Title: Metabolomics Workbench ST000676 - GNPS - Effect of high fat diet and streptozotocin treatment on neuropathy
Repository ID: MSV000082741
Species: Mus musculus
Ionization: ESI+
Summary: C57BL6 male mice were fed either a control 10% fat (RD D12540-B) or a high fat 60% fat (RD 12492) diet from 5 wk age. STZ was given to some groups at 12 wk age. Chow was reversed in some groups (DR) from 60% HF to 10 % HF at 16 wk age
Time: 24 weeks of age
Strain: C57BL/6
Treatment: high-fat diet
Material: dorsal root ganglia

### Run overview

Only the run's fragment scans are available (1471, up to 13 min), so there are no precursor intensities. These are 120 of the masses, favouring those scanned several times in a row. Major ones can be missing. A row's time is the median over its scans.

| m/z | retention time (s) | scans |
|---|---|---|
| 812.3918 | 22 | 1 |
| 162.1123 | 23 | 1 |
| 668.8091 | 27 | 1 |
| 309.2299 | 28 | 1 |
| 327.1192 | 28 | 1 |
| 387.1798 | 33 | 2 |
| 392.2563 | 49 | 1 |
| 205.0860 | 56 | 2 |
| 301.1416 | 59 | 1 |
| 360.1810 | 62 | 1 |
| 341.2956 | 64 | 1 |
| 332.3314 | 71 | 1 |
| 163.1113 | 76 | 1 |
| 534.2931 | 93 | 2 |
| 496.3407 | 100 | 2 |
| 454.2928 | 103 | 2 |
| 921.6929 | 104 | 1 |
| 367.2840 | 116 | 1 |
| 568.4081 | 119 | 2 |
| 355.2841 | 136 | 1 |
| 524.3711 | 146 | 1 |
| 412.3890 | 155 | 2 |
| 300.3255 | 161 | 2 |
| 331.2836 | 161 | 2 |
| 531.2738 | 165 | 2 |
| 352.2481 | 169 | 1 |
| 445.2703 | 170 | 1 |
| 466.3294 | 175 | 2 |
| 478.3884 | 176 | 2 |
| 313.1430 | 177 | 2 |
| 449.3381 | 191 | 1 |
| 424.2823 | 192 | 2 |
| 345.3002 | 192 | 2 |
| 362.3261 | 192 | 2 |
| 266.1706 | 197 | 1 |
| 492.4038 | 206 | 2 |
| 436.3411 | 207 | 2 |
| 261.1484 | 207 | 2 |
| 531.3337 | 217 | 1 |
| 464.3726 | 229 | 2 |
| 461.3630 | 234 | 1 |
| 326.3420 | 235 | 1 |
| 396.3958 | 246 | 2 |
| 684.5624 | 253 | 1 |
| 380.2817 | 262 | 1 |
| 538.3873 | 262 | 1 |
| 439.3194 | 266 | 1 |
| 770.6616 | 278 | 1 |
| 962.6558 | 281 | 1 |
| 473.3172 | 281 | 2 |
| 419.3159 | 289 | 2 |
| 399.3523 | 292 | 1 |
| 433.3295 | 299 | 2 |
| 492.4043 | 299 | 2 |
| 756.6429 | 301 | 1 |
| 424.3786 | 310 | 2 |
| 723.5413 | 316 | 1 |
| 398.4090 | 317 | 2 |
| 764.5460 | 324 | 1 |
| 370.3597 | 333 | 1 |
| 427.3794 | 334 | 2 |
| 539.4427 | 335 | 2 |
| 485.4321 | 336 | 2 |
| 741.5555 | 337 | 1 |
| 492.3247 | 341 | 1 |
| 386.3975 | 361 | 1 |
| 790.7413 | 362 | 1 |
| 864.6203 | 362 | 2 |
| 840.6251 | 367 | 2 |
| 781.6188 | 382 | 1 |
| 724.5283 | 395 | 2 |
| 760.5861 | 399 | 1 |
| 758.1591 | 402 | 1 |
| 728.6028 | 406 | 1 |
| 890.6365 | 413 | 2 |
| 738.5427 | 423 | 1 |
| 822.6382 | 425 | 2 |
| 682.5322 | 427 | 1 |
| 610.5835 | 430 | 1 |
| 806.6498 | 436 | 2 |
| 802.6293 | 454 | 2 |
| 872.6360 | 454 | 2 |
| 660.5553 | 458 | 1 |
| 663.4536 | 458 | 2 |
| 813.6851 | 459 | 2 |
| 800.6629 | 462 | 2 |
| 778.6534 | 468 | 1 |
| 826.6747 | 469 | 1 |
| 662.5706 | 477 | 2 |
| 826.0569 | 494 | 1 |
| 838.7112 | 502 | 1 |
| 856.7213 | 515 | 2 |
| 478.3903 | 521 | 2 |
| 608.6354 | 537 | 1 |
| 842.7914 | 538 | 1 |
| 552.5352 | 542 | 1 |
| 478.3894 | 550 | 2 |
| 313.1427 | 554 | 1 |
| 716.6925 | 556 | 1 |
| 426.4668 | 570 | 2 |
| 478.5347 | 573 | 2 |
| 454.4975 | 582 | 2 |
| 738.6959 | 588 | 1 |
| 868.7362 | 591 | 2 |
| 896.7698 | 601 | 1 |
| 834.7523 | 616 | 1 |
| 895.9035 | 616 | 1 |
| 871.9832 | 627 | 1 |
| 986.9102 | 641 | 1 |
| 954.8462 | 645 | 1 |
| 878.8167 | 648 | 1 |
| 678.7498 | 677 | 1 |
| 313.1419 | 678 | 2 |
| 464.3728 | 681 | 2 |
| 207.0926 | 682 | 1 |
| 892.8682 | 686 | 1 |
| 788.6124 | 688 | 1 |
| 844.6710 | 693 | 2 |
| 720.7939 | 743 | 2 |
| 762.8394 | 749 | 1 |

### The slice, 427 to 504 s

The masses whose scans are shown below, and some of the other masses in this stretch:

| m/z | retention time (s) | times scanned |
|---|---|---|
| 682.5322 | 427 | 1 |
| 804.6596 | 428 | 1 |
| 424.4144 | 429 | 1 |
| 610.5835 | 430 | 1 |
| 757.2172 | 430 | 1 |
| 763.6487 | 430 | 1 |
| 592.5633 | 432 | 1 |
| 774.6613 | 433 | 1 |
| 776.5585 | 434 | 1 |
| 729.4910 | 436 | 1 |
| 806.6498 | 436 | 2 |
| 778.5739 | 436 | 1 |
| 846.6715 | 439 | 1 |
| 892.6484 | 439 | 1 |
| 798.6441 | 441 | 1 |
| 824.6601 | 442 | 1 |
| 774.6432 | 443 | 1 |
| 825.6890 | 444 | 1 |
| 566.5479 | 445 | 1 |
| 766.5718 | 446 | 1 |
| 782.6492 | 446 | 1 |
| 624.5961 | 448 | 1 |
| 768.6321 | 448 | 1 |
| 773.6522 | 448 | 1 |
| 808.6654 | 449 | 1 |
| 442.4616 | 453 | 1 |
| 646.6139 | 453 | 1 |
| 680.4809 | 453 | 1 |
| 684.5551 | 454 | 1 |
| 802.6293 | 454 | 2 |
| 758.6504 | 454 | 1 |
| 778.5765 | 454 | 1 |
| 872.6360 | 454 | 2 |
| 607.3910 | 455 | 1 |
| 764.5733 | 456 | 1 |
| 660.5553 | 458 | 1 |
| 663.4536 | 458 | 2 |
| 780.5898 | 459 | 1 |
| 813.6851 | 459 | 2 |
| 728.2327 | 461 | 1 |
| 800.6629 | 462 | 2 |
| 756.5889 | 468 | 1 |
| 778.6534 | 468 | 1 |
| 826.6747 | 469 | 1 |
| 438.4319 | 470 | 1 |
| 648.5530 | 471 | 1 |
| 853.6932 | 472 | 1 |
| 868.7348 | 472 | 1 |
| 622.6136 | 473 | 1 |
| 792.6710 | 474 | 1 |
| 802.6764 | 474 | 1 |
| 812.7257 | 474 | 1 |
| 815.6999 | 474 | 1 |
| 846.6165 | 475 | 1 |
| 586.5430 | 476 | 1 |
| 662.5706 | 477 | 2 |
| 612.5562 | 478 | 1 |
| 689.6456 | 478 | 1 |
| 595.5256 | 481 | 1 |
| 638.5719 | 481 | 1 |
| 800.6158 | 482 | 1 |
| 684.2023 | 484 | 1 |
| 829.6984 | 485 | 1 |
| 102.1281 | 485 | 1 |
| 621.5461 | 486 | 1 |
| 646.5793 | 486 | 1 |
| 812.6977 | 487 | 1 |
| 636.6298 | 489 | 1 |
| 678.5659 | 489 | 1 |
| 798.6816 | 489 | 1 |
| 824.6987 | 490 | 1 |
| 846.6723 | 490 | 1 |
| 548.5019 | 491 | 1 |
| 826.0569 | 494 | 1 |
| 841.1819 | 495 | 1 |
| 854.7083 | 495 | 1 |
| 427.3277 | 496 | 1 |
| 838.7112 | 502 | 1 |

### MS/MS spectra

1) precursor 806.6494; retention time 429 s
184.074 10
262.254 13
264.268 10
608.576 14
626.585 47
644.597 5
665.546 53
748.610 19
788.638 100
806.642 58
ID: Mass differences fit H2O to 788.638, C6H12O6 to 626.585. No formula scored well. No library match. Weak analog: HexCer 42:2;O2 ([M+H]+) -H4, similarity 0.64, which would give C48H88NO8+.

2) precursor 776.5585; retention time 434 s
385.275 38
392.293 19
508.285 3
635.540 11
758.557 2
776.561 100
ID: Tentatively the lipid PE O-40:7 (C45H78NO7P, [M+H]+). (p = 0.51).
Fragment ions: 776.561 C45H79NO7P+ precursor | 635.540 C43H71O3+ | 508.285 C27H43NO6P+ | 385.275 C25H37O3+

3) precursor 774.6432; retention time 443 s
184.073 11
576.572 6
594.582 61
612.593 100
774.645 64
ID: Probably HexCer 38:0;O3, C44H87NO9, as [M+H]+. (p = 0.74).
Fragment ions: 774.645 C44H88NO9+ precursor | 612.593 C38H78NO4+ | 594.582 C38H76NO3+ | 576.572 C38H74NO2+

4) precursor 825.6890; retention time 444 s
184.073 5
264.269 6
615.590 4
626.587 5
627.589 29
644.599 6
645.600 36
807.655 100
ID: Best ion formula, uncertain: C48H93N2O8+. Another ion of the same compound would help confirm this. (p = 0.56).
Fragment ions: 807.655 C48H89NO8+• | 644.599 C42H78NO3+ | 627.589 C39H79O5+ | 264.269 C18H34N+

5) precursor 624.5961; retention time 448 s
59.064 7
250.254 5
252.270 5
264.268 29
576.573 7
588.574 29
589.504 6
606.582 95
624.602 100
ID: Mass differences fit 2 H2O to 588.574. Ranked ion formulas (unconfirmed): C39H78NO4+ 0.87. Top candidate: [M+H]+ of C39H77NO4. If C39H78NO4+: fragments: 606.582 C39H76NO3+, 588.574 C39H74NO2+, 576.573 C38H74NO2+, 264.268 C18H34N+, 252.270 C17H34N+, 250.254 C17H32N+. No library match.

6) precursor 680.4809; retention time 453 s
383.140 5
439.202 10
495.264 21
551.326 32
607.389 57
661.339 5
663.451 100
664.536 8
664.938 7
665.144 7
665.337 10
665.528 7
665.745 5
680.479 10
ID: [M+NH4]+ of C42H63O4P; best candidate, uncertain: Tris(2,4-di-tert-butylphenyl)phosphate, CC(C)(C)c1ccc(OP(=O)(Oc2ccc(C(C)(C)C)cc2C(C)(C)C)Oc2ccc(C(C)(C)C)cc2C(C)(C)C)c(C(C)(C)C)c1. (p = 0.60). Likely class: Organic phosphoric acids and derivatives.
Fragment ions: 680.479 C42H67NO4P+ precursor | 663.451 C42H64O4P+ (loss of NH3) | 607.389 C38H56O4P+ (loss of C4H11N) | 551.326 C34H48O4P+ | 495.264 C30H40O4P+ | 439.202 C26H32O4P+ | 383.140 C22H24O4P+
Ranked candidates for C42H63O4P [M+NH4]+: 0.60 Tris(2,4-di-tert-butylphenyl)phosphate, CC(C)(C)c1ccc(OP(=O)(Oc2ccc(C(C)(C)C)cc2C(C)(C)C)Oc2ccc(C(C)(C)C)cc2C(C)(C)C)c(C(C)(C)C)c1 | 0.04 tris(3,5-ditert-butylphenyl) phosphate, CC(C)(C)c1cc(OP(=O)(Oc2cc(C(C)(C)C)cc(C(C)(C)C)c2)Oc2cc(C(C)(C)C)cc(C(C)(C)C)c2)cc(C(C)(C)C)c1 | 0.36 something else

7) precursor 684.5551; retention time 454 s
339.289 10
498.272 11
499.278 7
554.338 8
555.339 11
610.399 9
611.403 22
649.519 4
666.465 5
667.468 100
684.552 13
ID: Best ion formula, uncertain: C43H74NO5+. Some main peaks are unassigned, so the spectrum may be mixed.

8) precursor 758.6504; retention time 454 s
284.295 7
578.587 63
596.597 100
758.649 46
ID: Probably HexCer 38:0;O2, C44H87NO8, as [M+H]+. (p = 0.85).
Fragment ions: 758.649 C44H88NO8+ precursor | 596.597 C38H78NO3+ | 578.587 C38H76NO2+ | 284.295 C18H38NO+

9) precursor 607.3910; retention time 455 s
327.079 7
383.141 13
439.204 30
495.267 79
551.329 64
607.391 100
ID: C38H56O4P+; most likely C38H55O4P as [M+H]+. No structure assigned. (p = 0.87). Likely class: Organic phosphoric acids and derivatives.
Fragment ions: 607.391 C38H56O4P+ precursor | 551.329 C34H48O4P+ (loss of C4H8) | 495.267 C30H40O4P+ | 439.204 C26H32O4P+ | 383.141 C22H24O4P+
Ranked candidates for C38H55O4P [M+H]+: 0.16 CC(C)(C)c1ccc(OP(=O)(Oc2ccc(C(C)(C)C)cc2C(C)(C)C)Oc2ccc(C(C)(C)C)cc2C(C)(C)C)cc1 (in silico) | 0.04 (2-tert-butylphenyl) bis(2,4-ditert-butylphenyl) phosphate, CC(C)(C)c1ccc(OP(=O)(Oc2ccccc2C(C)(C)C)Oc2ccc(C(C)(C)C)cc2C(C)(C)C)c(C(C)(C)C)c1 | 0.80 something else

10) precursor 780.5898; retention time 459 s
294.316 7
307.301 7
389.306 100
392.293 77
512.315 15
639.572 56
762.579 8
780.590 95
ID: Tentatively the lipid PE O-40:5 (C45H82NO7P, [M+H]+). (p = 0.52).
Fragment ions: 780.590 C45H83NO7P+ precursor | 762.579 C45H81NO6P+ (loss of H2O) | 639.572 C43H75O3+ | 512.315 C27H47NO6P+ | 389.306 C25H41O3+ | 307.301 C21H39O+ | 294.316 C20H40N+

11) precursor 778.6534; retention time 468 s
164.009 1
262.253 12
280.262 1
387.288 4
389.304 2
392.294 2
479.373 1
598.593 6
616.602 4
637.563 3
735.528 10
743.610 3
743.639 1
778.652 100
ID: Probably HexCer 41:2;O2, C47H89NO8, as [M+H-H2O]+. (p = 0.78).
Fragment ions: 778.652 C47H88NO7+ precursor | 616.602 C41H78NO2+ | 598.593 C41H76NO+ | 479.373 C29H51O5+ | 392.294 C27H38NO+ | 389.304 C25H41O3+ | 387.288 C25H39O3+ | 280.262 C18H34NO+ | 262.253 C18H32N+

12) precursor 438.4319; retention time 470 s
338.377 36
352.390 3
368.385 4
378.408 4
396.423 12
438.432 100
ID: The ion is C28H56NO2+. A better scan would help confirm this. (p = 0.90).
Fragment ions: 438.432 C28H56NO2+ precursor | 378.408 C26H52N+ (loss of C2H4O2) | 338.377 C23H48N+

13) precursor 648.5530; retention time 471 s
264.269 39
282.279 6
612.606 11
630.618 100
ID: Best ion formula, uncertain: C40H74NO5+. Some main peaks are unassigned, so the spectrum may be mixed.

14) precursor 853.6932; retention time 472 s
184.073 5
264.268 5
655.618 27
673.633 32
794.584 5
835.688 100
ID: Probably HexCer 44:3;O3, C50H93NO9, as [M+H]+. The selected precursor is its M+1 isotope peak. (p = 0.78)

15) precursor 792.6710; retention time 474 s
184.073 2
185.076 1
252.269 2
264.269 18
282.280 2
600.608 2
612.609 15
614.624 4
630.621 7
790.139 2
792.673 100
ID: Tentatively the lipid HexCer 42:2;O2 (C48H91NO8, [M+H-H2O]+). (p = 0.60).
Fragment ions: 792.673 C48H90NO7+ precursor | 630.621 C42H80NO2+ | 614.624 C42H80NO+ | 612.609 C42H78NO+ | 600.608 C41H78NO+ | 282.280 C18H36NO+ | 264.269 C18H34N+ | 252.269 C17H34N+

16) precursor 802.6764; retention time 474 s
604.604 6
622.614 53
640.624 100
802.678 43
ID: Probably HexCer 40:0;O3, C46H91NO9, as [M+H]+. (p = 0.80).
Fragment ions: 802.678 C46H92NO9+ precursor | 640.624 C40H82NO4+ | 622.614 C40H80NO3+ | 604.604 C40H78NO2+

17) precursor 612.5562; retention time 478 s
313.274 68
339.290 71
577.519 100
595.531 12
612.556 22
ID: The fragments point to diacylglycerol: DG 16:0_18:1, C37H70O5, [M+NH4]+. Chain lengths come from the fragments; sn-positions and double-bond positions are open.
Fragment ions: 612.556 C37H74NO5+ precursor | 595.531 C37H71O5+ (loss of NH3) | 577.519 C37H69O4+ (loss of H2O + NH3) | 339.290 C21H39O3+ | 313.274 C19H37O3+

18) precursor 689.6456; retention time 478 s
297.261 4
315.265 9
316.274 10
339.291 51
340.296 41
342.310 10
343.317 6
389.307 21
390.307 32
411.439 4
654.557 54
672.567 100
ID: Best ion formula, uncertain: C45H85O4+.

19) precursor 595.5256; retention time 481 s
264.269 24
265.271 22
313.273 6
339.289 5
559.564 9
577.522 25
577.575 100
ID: Elutes with scan 17, and the two masses fit one molecule, C37H70O5, as [M+NH4]+ there and [M+H]+ here. So this ion is probably C37H71O5+.

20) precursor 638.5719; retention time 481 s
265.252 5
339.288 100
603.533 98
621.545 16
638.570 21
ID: [M+NH4]+ of DG 18:1_18:1, C39H72O5 (rule-based lipid annotation). Chain lengths come from the fragments; sn-positions and double-bond positions are open.
Fragment ions: 638.570 C39H76NO5+ precursor | 621.545 C39H73O5+ (loss of NH3) | 603.533 C39H71O4+ (loss of H2O + NH3) | 339.288 C21H39O3+ | 265.252 C18H33O+

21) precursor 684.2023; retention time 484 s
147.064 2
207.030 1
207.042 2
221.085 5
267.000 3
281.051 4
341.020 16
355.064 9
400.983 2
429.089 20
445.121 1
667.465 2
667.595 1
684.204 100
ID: Reads as siloxane background ion. (p = 0.95)

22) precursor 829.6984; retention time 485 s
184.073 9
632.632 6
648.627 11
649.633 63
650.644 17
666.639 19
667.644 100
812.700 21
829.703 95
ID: Tentatively the lipid HexCer 42:1;O3 (C48H93NO9, [M+H]+). The selected precursor is its M+1 isotope peak. (p = 0.69)

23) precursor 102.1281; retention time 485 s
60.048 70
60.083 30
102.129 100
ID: Best ion formula, uncertain: C6H16N+.

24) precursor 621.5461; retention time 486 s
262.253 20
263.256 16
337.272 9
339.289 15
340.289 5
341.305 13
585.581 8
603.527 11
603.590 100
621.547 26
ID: Appears at about the same time as scan 20, and the two masses fit one molecule, C39H72O5, as [M+NH4]+ there and [M+H]+ here. That would make the ion C39H73O5+.

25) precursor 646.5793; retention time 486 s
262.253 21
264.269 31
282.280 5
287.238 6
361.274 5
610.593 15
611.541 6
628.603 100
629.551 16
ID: The ion is C41H76NO4+. Some main peaks are unassigned, so the spectrum may be mixed.

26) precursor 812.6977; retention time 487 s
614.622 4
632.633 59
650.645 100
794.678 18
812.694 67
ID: C48H94NO8+; most likely C48H93NO8 as [M+H]+. No structure assigned. (p = 0.98). Likely class: Sphingolipids.
Fragment ions: 812.694 C48H94NO8+ precursor | 650.645 C42H84NO3+ | 632.633 C42H82NO2+ | 614.622 C42H80NO+

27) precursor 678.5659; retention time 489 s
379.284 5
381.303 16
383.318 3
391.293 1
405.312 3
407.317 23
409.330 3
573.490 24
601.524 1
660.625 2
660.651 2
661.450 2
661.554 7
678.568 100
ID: The ion is C41H76NO6+. (p = 0.94). Likely class: Glycerolipids. A better scan would help confirm this.
Fragment ions: 678.568 C41H76NO6+ precursor | 409.330 C25H45O4+ | 407.317 C25H43O4+ | 383.318 C23H43O4+ | 379.284 C23H39O4+

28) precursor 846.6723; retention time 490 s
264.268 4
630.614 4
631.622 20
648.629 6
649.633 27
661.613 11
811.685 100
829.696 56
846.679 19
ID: Probably HexCer 43:2;O2, C49H93NO8, as [M+Na]+. Another ion of the same compound would help confirm this. (p = 0.82)

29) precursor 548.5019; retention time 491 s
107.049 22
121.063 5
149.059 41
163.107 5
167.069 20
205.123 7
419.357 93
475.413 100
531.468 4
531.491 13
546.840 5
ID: [M+NH4]+ of C35H62O3; probably Irganox 1076, CCCCCCCCCCCCCCCCCCOC(=O)CCc1cc(C(C)(C)C)c(O)c(C(C)(C)C)c1 or a near isomer. (p = 0.77). Likely class: Fatty Acyls.
Fragment ions: 475.413 C31H55O3+ (loss of C4H11N) | 205.123 C13H17O2+ | 167.069 C9H11O3+ | 149.059 C9H9O2+ | 107.049 C7H7O+

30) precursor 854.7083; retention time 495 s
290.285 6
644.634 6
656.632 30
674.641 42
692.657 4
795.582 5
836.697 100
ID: Tentatively the lipid HexCer 44:2;O3 (C50H95NO9, [M+H]+). (p = 0.51).
Fragment ions: 836.697 C50H94NO8+ (loss of H2O) | 692.657 C44H86NO4+ | 674.641 C44H84NO3+ | 656.632 C44H82NO2+ | 644.634 C43H82NO2+ | 290.285 C20H36N+

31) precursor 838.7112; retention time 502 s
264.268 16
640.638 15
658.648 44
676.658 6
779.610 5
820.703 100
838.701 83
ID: Mass differences fit H2O to 820.703, C6H12O6 to 658.648. No formula scored well. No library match.

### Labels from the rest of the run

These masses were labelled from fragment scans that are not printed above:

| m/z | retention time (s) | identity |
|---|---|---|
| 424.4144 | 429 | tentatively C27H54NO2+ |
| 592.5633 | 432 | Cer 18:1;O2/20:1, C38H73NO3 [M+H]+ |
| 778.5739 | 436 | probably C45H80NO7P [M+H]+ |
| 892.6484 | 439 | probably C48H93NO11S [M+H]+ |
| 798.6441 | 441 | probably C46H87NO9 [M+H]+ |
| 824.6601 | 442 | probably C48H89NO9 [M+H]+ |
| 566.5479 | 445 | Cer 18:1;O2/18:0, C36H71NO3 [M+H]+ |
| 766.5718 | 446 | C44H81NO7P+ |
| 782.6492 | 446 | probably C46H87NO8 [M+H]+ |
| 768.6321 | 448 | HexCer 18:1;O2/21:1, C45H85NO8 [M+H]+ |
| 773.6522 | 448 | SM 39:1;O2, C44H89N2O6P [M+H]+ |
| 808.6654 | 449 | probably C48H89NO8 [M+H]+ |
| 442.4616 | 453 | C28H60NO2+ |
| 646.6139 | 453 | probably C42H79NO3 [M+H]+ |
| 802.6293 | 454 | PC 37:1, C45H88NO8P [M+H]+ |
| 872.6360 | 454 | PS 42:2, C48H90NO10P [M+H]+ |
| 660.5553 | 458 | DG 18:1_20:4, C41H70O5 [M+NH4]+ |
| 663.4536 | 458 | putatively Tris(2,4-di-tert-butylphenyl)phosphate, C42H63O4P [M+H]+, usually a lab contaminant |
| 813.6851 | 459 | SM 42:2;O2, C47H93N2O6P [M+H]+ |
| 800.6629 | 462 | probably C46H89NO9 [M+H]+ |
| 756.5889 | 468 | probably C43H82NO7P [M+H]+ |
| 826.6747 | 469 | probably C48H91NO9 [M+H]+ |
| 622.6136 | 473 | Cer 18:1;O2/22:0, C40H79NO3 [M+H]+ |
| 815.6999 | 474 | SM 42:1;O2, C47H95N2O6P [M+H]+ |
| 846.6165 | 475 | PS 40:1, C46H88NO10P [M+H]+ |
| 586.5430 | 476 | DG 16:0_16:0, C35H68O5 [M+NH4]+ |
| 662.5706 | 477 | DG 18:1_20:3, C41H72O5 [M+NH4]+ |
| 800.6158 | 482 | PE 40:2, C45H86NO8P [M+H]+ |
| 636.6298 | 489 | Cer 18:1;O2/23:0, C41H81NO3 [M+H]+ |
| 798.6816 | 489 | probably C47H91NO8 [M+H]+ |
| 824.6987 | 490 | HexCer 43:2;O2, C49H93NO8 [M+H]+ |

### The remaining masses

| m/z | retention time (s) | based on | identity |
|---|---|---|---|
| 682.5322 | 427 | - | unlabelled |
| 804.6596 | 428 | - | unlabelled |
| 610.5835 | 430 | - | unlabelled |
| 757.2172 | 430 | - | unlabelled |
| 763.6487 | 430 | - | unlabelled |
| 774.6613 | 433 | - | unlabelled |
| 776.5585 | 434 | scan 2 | tentatively PE O-40:7, C45H78NO7P [M+H]+ |
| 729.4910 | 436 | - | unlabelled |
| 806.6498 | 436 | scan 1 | unlabelled |
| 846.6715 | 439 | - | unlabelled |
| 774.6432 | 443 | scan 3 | likely HexCer 38:0;O3, C44H87NO9 [M+H]+ |
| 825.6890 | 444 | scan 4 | tentatively C48H93N2O8+ |
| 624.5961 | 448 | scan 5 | unlabelled |
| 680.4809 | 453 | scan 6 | tentatively Tris(2,4-di-tert-butylphenyl)phosphate, C42H63O4P [M+NH4]+, usually a lab contaminant |
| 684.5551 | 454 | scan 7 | tentatively C43H74NO5+ (the spectrum may be mixed) |
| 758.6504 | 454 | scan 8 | likely HexCer 38:0;O2, C44H87NO8 [M+H]+ |
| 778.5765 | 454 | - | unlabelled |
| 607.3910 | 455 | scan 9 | probably C38H55O4P [M+H]+ |
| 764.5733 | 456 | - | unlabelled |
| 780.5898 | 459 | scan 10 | tentatively PE O-40:5, C45H82NO7P [M+H]+ |
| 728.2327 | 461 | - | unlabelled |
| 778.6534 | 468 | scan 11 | likely HexCer 41:2;O2, C47H89NO8 [M+H-H2O]+ |
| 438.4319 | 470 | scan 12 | probably C28H56NO2+ |
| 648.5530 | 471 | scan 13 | tentatively C40H74NO5+ (the spectrum may be mixed) |
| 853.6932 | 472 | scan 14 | perhaps an isotope peak of C50H94NO9+ |
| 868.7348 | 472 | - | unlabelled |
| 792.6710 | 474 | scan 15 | tentatively HexCer 42:2;O2, C48H91NO8 [M+H-H2O]+ |
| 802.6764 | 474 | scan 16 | likely HexCer 40:0;O3, C46H91NO9 [M+H]+ |
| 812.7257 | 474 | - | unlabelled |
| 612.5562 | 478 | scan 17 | DG 16:0_18:1, C37H70O5 [M+NH4]+ |
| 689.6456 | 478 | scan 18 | tentatively C45H85O4+ |
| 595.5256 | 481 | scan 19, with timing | probably [M+H]+ of the molecule that gives 612.5562 (DG 16:0_18:1) |
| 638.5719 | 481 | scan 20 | DG 18:1_18:1, C39H72O5 [M+NH4]+ |
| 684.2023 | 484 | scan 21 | probably a siloxane background ion |
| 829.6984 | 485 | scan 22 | perhaps an isotope peak of C48H94NO9+ |
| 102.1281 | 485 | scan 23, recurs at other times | tentatively C6H16N+ (perhaps background, or a peak's tail) |
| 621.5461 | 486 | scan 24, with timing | probably [M+H]+ of the molecule that gives 638.5719 (DG 18:1_18:1) |
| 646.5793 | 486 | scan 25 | probably C41H76NO4+ (the spectrum may be mixed) |
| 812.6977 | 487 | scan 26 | probably C48H93NO8 [M+H]+ |
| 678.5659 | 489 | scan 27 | probably C41H76NO6+ |
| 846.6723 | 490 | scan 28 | likely HexCer 43:2;O2, C49H93NO8 [M+Na]+ |
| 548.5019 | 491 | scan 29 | likely Irganox 1076 or an isomer, C35H62O3 [M+NH4]+, usually a lab contaminant |
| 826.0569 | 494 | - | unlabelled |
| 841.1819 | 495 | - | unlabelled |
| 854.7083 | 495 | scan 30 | tentatively HexCer 44:2;O3, C50H95NO9 [M+H]+ |
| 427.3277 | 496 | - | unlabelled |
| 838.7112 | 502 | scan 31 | unlabelled |

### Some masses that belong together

- At 478 s, 2 masses probably come from one molecule, DG 16:0_18:1 (C37H70O5): 612.5562 [M+NH4]+ and 595.5256 [M+H]+.
- At 481 s, 2 masses probably come from one molecule, DG 18:1_18:1 (C39H72O5): 638.5719 [M+NH4]+ and 621.5461 [M+H]+.